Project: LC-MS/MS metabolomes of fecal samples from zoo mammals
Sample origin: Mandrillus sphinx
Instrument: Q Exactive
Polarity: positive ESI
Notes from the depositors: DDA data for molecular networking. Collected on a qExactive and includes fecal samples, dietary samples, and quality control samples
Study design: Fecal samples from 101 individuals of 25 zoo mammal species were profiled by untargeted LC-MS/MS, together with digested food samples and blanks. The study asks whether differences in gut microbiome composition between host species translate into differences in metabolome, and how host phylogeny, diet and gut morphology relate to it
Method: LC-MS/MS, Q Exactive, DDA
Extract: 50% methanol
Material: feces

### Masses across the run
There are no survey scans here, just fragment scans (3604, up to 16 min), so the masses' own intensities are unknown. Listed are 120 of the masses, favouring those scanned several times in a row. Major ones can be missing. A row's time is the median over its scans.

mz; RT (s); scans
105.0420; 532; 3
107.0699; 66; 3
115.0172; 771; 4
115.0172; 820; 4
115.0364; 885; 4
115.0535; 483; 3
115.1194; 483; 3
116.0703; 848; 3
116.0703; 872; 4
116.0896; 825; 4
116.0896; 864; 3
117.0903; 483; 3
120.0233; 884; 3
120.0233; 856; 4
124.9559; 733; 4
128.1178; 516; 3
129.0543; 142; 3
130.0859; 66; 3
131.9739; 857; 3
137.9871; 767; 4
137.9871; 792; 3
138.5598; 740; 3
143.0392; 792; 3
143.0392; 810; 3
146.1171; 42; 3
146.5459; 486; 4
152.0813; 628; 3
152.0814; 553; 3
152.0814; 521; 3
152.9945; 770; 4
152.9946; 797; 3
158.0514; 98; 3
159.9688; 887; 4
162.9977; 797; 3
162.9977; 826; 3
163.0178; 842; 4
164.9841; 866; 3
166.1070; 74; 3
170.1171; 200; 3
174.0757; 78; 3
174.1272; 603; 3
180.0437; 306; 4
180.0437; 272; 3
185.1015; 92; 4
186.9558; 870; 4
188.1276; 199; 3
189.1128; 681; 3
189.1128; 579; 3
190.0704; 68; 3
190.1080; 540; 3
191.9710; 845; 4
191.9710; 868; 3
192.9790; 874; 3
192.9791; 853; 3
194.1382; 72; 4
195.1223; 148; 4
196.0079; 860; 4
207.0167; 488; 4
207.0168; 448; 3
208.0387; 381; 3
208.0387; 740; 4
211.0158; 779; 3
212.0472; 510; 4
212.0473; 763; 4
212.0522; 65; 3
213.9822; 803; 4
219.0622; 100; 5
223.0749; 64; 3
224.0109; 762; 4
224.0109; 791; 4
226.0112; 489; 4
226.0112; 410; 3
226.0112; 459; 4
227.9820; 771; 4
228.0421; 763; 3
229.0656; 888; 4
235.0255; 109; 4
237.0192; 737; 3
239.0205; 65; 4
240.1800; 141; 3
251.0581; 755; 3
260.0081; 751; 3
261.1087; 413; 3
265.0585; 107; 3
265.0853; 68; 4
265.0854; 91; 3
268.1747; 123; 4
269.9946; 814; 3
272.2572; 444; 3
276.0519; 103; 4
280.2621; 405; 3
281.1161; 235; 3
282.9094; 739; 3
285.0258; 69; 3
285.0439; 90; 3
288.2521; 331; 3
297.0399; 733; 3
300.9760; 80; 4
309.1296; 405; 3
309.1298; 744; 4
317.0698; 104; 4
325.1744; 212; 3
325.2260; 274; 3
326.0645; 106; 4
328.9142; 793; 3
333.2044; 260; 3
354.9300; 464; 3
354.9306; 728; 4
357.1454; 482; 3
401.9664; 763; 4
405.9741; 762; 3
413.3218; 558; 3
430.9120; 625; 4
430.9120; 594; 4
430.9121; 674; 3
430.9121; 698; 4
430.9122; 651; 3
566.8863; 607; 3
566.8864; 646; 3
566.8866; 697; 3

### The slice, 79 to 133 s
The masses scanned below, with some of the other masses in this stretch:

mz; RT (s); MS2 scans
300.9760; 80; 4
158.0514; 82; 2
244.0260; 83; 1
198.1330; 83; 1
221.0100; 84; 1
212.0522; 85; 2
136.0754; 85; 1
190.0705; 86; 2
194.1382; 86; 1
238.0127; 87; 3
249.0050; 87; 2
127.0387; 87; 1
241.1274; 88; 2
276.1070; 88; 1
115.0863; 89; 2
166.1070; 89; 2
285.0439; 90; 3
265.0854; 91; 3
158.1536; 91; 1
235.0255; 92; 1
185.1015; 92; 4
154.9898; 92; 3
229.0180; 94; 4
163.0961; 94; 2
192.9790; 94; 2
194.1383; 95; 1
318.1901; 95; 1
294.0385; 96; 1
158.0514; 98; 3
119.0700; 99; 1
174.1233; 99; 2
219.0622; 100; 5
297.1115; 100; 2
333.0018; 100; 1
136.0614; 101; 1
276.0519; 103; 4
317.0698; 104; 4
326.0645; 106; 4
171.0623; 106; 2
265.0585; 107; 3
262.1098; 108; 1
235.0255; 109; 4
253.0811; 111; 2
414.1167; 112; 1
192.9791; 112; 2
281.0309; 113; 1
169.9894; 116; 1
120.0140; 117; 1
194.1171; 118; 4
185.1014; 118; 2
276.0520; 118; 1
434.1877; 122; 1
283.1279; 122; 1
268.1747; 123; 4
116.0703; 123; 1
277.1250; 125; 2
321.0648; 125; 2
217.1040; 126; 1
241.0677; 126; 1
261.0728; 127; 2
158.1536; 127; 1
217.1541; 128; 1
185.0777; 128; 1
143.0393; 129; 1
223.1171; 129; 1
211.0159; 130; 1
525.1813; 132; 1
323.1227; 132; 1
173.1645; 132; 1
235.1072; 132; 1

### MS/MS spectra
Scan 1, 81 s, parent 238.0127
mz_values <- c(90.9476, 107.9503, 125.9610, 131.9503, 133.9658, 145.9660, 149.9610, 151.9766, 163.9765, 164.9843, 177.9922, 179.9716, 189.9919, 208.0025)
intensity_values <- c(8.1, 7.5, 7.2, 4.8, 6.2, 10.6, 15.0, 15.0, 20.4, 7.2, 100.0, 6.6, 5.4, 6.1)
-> Likely inorganic or metal-containing ion.

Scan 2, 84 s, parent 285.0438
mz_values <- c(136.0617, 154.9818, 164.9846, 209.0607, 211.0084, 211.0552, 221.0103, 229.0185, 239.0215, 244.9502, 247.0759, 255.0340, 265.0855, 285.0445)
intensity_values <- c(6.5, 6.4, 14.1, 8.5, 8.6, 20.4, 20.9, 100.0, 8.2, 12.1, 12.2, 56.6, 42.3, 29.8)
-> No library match. No formula scored well. Losses from the precursor: CH2O to 255.0340.

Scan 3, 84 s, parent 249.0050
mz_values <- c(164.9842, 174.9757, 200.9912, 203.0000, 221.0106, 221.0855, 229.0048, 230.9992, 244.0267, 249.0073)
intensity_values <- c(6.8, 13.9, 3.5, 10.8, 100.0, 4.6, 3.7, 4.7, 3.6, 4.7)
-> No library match. Ranked ion formulas (unconfirmed): C11H6ClN2O3+ 0.08. Losses from the precursor: CO to 221.0106, CH2O2 to 203.0000.

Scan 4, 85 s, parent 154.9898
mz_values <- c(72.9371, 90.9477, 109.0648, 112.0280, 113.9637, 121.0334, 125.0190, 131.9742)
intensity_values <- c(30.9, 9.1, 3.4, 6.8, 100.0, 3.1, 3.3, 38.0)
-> Likely inorganic or metal-containing ion.

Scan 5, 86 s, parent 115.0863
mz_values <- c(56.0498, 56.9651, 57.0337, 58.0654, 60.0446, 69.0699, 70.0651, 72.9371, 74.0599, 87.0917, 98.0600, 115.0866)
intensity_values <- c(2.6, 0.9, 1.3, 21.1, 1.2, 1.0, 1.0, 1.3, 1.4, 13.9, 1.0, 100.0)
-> Tentatively 1,3-Dimethyl-2-imidazolidinone, CN1CCN(C)C1=O (C5H10N2O, [M+H]+).
Peaks: m/z 115.0866 C5H11N2O+ precursor; m/z 98.0600 C5H8NO+ (NH3 lost); m/z 87.0917 C4H11N2+ (CO lost); m/z 74.0599 C3H8NO+ (C2H3N lost); m/z 70.0651 C4H8N+ (CH3NO lost); m/z 60.0446 C2H6NO+ (C3H5N lost); m/z 58.0654 C3H8N+ (C2H3NO lost); m/z 57.0337 C3H5O+ (C2H6N2 lost); m/z 56.0498 C3H6N+ (C2H5NO lost)
Ranked candidates for C5H10N2O [M+H]+: 67% 1,3-Dimethyl-2-imidazolidinone, CN1CCN(C)C1=O; 7% 1-methylpiperazin-2-one, CN1CCNCC1=O; 26% not listed

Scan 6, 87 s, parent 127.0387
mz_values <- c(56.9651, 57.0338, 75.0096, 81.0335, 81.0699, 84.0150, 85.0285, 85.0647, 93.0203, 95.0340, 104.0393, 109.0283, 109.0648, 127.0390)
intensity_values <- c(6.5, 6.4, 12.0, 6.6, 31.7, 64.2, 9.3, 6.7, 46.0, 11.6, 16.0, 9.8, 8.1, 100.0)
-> Ion formula C6H7O3+; adduct and structure open. Much of the strong signal is not assigned to this ion.

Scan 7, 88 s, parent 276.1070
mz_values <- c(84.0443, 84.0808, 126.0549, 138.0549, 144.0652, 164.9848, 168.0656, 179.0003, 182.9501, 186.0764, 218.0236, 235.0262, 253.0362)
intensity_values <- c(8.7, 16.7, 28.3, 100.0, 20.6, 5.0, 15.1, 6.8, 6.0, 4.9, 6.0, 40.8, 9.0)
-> Likely N-Acetylmuramic Acid, CC(=O)NC1C(O)OC(CO)C(O)C1OC(C)C(=O)O (C11H19NO8, [M+H-H2O]+).
Peaks: m/z 186.0764 C8H12NO4+ (C3H6O3 lost); m/z 168.0656 C8H10NO3+ (C3H8O4 lost); m/z 144.0652 C6H10NO3+ (C5H8O4 lost); m/z 138.0549 C7H8NO2+ (C4H10O5 lost); m/z 126.0549 C6H8NO2+ (C5H10O5 lost); m/z 84.0808 C5H10N+ (C6H8O7 lost); m/z 84.0443 C4H6NO+ (C7H12O6 lost)
Ranked candidates: 73% N-Acetylmuramic Acid, CC(=O)NC1C(O)OC(CO)C(O)C1OC(C)C(=O)O as [M+H-H2O]+; 13% CC(O)=NC1C2OCC(O2)C(O)C1OC(C)C(=O)O as [M+H]+; 14% not listed

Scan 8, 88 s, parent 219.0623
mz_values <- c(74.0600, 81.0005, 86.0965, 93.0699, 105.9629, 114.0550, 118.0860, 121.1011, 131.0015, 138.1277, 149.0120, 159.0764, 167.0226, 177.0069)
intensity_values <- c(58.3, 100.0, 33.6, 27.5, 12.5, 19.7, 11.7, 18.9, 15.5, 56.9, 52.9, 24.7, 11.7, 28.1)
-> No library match. No formula scored well. By mass alone: 159.0764 C6H11N2O3+, 114.0550 C5H8NO2+, 93.0699 C7H9+, 86.0965 C5H12N+, 74.0600 C3H8NO+.

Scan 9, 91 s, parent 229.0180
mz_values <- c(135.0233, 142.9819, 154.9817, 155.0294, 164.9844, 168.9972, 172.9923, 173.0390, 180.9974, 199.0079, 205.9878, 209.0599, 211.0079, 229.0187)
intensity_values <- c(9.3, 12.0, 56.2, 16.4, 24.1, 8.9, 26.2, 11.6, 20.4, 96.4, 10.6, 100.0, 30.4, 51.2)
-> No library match. No formula scored well. Losses from the precursor: H2O to 211.0079, CH2O to 199.0079.

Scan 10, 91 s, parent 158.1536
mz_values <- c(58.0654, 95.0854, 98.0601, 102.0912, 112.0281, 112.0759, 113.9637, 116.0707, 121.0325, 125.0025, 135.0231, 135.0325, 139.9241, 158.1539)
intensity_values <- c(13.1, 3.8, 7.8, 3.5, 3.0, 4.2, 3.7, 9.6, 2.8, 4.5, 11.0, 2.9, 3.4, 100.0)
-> Ion formula probably C9H20NO+.

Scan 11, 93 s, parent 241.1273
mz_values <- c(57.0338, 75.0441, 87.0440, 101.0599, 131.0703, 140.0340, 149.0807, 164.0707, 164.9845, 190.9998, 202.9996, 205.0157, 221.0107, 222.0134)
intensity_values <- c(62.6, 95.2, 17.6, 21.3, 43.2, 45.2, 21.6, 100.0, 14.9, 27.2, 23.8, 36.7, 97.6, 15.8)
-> Likely formula C9H20O7 ([M+H]+, ion C9H21O7+). Much of the strong signal is not assigned to this ion.

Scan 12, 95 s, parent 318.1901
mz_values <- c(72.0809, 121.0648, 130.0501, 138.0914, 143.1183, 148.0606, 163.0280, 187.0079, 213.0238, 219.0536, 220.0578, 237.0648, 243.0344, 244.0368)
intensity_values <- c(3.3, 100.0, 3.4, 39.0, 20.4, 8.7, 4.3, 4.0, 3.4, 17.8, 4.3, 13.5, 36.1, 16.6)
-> Ion formula probably C15H28NO6+. This spectrum alone may not be enough to confirm it.
Peaks: m/z 121.0648 C8H9O+

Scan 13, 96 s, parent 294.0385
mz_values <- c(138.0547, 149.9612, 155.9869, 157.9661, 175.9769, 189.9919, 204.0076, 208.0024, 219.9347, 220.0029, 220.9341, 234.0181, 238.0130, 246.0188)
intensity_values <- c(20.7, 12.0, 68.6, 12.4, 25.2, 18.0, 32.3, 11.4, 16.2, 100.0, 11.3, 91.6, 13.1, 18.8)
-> Likely iron adduct ion: FeC9H18O7+.

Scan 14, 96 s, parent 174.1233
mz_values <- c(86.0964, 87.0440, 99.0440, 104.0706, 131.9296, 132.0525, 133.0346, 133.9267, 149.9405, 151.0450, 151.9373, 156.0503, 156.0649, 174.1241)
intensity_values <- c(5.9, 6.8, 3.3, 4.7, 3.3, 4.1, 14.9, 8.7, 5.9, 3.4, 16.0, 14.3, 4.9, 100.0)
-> Likely formula C7H15N3O2 ([M+H]+, ion C7H16N3O2+).

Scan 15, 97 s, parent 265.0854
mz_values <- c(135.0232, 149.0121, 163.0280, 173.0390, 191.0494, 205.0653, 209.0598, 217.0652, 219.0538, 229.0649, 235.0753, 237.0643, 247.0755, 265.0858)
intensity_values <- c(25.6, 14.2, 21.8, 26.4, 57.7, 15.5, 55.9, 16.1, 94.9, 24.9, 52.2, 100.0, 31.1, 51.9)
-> Likely calcium adduct ion: CaC12H16N3Na+.

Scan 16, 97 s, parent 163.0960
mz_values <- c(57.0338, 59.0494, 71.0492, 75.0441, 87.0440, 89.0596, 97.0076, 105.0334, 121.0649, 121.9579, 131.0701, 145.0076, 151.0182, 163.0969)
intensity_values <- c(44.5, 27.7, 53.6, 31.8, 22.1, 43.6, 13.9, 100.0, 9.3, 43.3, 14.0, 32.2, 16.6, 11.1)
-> Likely formula C7H14O4 ([M+H]+, ion C7H15O4+).
Peaks: m/z 163.0969 C7H15O4+ precursor; m/z 131.0701 C6H11O3+ (CH4O lost); m/z 89.0596 C4H9O2+ (C3H6O2 lost); m/z 87.0440 C4H7O2+ (C3H8O2 lost); m/z 75.0441 C3H7O2+ (C4H8O2 lost); m/z 71.0492 C4H7O+ (C3H8O3 lost); m/z 59.0494 C3H7O+ (C4H8O3 lost); m/z 57.0338 C3H5O+ (C4H10O3 lost)

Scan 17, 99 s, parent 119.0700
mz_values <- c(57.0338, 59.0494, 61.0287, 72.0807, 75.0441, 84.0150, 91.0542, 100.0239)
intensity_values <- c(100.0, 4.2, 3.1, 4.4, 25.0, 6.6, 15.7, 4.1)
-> Likely formula C5H10O3 ([M+H]+, ion C5H11O3+).
Peaks: m/z 75.0441 C3H7O2+ (C2H4O lost); m/z 59.0494 C3H7O+ (C2H4O2 lost); m/z 57.0338 C3H5O+ (C2H6O2 lost)

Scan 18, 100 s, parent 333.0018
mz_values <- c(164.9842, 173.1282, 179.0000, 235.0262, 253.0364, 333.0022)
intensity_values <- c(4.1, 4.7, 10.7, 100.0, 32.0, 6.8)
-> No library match. No formula scored well. Losses from the precursor: HPO3 to 253.0364, H3PO4 to 235.0262.

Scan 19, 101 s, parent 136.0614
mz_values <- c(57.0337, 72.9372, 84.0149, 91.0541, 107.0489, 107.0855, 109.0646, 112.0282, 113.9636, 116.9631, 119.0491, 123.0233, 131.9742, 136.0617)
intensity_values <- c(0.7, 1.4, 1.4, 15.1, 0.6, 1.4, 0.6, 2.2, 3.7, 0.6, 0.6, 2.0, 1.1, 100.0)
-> Ion formula probably C5H6N5+.

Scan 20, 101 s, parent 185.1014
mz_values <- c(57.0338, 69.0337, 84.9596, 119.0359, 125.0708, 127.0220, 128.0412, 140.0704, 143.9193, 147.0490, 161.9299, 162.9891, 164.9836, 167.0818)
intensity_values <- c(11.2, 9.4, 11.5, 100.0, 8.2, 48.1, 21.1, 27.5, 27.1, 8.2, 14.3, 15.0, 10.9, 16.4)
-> Ion formula C6H17O6+; adduct and structure open. Another ion of the same compound would help confirm this. Much of the strong signal is not assigned to this ion.

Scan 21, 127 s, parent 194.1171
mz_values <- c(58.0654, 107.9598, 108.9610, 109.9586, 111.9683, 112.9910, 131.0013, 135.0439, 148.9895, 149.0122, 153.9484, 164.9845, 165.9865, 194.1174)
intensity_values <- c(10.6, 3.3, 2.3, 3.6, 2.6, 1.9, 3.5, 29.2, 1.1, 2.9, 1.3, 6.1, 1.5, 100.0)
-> Ion formula probably C11H16NO2+.
Peaks: m/z 194.1174 C11H16NO2+ precursor; m/z 135.0439 C8H7O2+ (C3H9N lost); m/z 58.0654 C3H8N+ (C8H8O2 lost)

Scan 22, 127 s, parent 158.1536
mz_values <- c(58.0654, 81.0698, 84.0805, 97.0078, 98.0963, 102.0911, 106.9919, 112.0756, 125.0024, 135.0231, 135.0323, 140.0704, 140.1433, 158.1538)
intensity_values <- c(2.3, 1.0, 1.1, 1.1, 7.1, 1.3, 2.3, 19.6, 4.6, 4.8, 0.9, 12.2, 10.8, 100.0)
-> Likely formula C9H19NO ([M+H]+, ion C9H20NO+).

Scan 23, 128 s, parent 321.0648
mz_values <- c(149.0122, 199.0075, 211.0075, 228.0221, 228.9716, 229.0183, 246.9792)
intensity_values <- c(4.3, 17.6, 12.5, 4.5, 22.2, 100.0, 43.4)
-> Likely iron adduct ion: FeC15H18N2ONa+. A better scan would help confirm this.

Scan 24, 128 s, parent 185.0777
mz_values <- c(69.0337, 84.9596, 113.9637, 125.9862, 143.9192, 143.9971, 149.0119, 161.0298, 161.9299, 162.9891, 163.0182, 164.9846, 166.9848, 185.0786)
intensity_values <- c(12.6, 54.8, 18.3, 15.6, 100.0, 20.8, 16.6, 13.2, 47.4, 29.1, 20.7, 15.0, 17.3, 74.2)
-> Ion formula probably C7H14NaO4+. Much of the strong signal is not assigned to this ion.

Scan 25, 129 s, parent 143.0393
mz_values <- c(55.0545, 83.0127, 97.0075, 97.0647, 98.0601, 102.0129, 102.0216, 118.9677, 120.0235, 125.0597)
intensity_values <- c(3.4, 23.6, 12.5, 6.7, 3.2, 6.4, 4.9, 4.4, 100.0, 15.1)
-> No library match. No formula scored well. By mass alone: 97.0647 C6H9O+.

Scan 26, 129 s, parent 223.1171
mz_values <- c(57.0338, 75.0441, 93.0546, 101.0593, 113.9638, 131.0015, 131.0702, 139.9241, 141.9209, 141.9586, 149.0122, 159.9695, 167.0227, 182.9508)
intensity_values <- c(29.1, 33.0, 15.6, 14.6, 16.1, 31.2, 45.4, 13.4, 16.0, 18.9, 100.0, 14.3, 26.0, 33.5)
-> Ion formula probably C9H19O6+. This spectrum alone may not be enough to confirm it. Much of the strong signal is not assigned to this ion.

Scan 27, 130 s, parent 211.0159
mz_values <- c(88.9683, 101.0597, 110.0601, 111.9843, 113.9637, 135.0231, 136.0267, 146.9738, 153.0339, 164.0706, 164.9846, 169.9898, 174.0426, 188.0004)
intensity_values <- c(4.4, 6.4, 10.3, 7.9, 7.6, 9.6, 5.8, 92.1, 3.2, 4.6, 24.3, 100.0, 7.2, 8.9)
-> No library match. No formula scored well.

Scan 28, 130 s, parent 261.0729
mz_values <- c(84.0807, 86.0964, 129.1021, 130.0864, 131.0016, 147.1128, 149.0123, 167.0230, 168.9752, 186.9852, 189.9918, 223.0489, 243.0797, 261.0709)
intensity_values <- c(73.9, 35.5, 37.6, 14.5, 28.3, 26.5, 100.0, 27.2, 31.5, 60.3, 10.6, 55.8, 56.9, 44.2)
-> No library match. No formula scored well. By mass alone: 130.0864 C6H12NO2+, 129.1021 C6H13N2O+, 86.0964 C5H12N+, 84.0807 C5H10N+.

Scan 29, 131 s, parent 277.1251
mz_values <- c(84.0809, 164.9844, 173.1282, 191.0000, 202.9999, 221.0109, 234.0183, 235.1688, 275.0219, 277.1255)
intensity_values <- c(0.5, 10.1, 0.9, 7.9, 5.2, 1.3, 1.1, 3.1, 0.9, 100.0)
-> Ion formula C10H22NaO7+; adduct and structure open. Another ion of the same compound would help confirm this.

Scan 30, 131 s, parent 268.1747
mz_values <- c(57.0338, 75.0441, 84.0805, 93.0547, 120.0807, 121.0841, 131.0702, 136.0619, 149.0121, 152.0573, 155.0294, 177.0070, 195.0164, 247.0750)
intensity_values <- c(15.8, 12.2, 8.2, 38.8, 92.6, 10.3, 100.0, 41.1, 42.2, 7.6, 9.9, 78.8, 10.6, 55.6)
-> Ion formula probably C11H26NO6+. This spectrum alone may not be enough to confirm it.
Peaks: m/z 131.0702 C6H11O3+; m/z 93.0547 C3H9O3+ (C8H17NO3 lost); m/z 75.0441 C3H7O2+ (C8H19NO4 lost); m/z 57.0338 C3H5O+

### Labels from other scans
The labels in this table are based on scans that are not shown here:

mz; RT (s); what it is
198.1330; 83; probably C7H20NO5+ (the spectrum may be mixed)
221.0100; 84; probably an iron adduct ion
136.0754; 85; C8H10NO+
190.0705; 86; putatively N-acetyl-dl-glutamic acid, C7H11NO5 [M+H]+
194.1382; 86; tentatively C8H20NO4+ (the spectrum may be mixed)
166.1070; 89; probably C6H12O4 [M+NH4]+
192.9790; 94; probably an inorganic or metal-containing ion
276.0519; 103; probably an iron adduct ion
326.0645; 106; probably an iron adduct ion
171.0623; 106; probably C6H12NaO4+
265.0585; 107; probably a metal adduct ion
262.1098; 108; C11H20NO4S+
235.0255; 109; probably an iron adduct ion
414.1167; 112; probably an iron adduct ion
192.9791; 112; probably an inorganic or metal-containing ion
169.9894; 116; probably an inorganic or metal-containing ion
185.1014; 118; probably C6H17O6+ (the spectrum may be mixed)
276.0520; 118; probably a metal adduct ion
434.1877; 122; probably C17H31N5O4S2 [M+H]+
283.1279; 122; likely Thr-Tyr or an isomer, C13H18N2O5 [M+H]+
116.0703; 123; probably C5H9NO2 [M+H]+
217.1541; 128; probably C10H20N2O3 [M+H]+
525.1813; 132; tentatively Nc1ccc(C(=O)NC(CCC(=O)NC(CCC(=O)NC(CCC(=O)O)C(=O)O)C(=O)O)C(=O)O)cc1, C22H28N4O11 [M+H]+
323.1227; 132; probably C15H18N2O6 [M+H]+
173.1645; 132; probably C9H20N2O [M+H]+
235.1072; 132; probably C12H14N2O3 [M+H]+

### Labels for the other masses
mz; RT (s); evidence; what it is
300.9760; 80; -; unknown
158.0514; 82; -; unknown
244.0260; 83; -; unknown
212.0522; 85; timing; probably [M+Na]+ of the molecule that gives 190.0705 (putatively N-acetyl-dl-glutamic acid)
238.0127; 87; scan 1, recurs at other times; probably an inorganic or metal-containing ion (perhaps background, or a peak's tail)
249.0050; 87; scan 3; unknown
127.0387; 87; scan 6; probably C6H7O3+ (the spectrum may be mixed)
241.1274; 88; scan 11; probably C9H20O7 [M+H]+ (the spectrum may be mixed)
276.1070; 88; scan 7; likely N-Acetylmuramic Acid, C11H19NO8 [M+H-H2O]+
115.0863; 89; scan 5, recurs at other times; tentatively 1,3-Dimethyl-2-imidazolidinone, C5H10N2O [M+H]+ (perhaps background, or a peak's tail)
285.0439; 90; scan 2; unknown
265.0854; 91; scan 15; probably a calcium adduct ion
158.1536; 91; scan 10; tentatively C9H20NO+
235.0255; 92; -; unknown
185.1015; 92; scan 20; probably C6H17O6+ (the spectrum may be mixed)
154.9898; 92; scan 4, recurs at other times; probably an inorganic or metal-containing ion (perhaps background, or a peak's tail)
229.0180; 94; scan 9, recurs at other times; unknown (perhaps background, or a peak's tail)
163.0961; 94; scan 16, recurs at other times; probably C7H14O4 [M+H]+ (perhaps background, or a peak's tail)
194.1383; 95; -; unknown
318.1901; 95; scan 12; tentatively C15H28NO6+
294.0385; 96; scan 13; probably an iron adduct ion
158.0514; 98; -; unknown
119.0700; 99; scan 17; probably C5H10O3 [M+H]+
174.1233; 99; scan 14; probably C7H15N3O2 [M+H]+
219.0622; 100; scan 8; unknown
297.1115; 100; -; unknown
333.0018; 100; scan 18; unknown
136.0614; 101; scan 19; tentatively C5H6N5+
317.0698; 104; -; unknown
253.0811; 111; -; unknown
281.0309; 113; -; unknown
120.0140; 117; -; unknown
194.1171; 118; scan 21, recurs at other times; tentatively C11H16NO2+ (perhaps background, or a peak's tail)
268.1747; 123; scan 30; tentatively C11H26NO6+
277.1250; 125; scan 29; probably C10H22NaO7+
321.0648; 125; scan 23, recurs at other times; probably an iron adduct ion (perhaps background, or a peak's tail)
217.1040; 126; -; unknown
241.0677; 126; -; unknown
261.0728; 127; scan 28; unknown
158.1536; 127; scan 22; probably C9H19NO [M+H]+
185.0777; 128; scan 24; tentatively C7H14NaO4+ (the spectrum may be mixed)
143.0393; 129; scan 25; unknown
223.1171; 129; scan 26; tentatively C9H19O6+ (the spectrum may be mixed)
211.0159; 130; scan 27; unknown

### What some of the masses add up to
- At 86 s, 2 masses probably come from one molecule, putatively N-acetyl-dl-glutamic acid (C7H11NO5): 190.0705 [M+H]+ and 212.0522 [M+Na]+.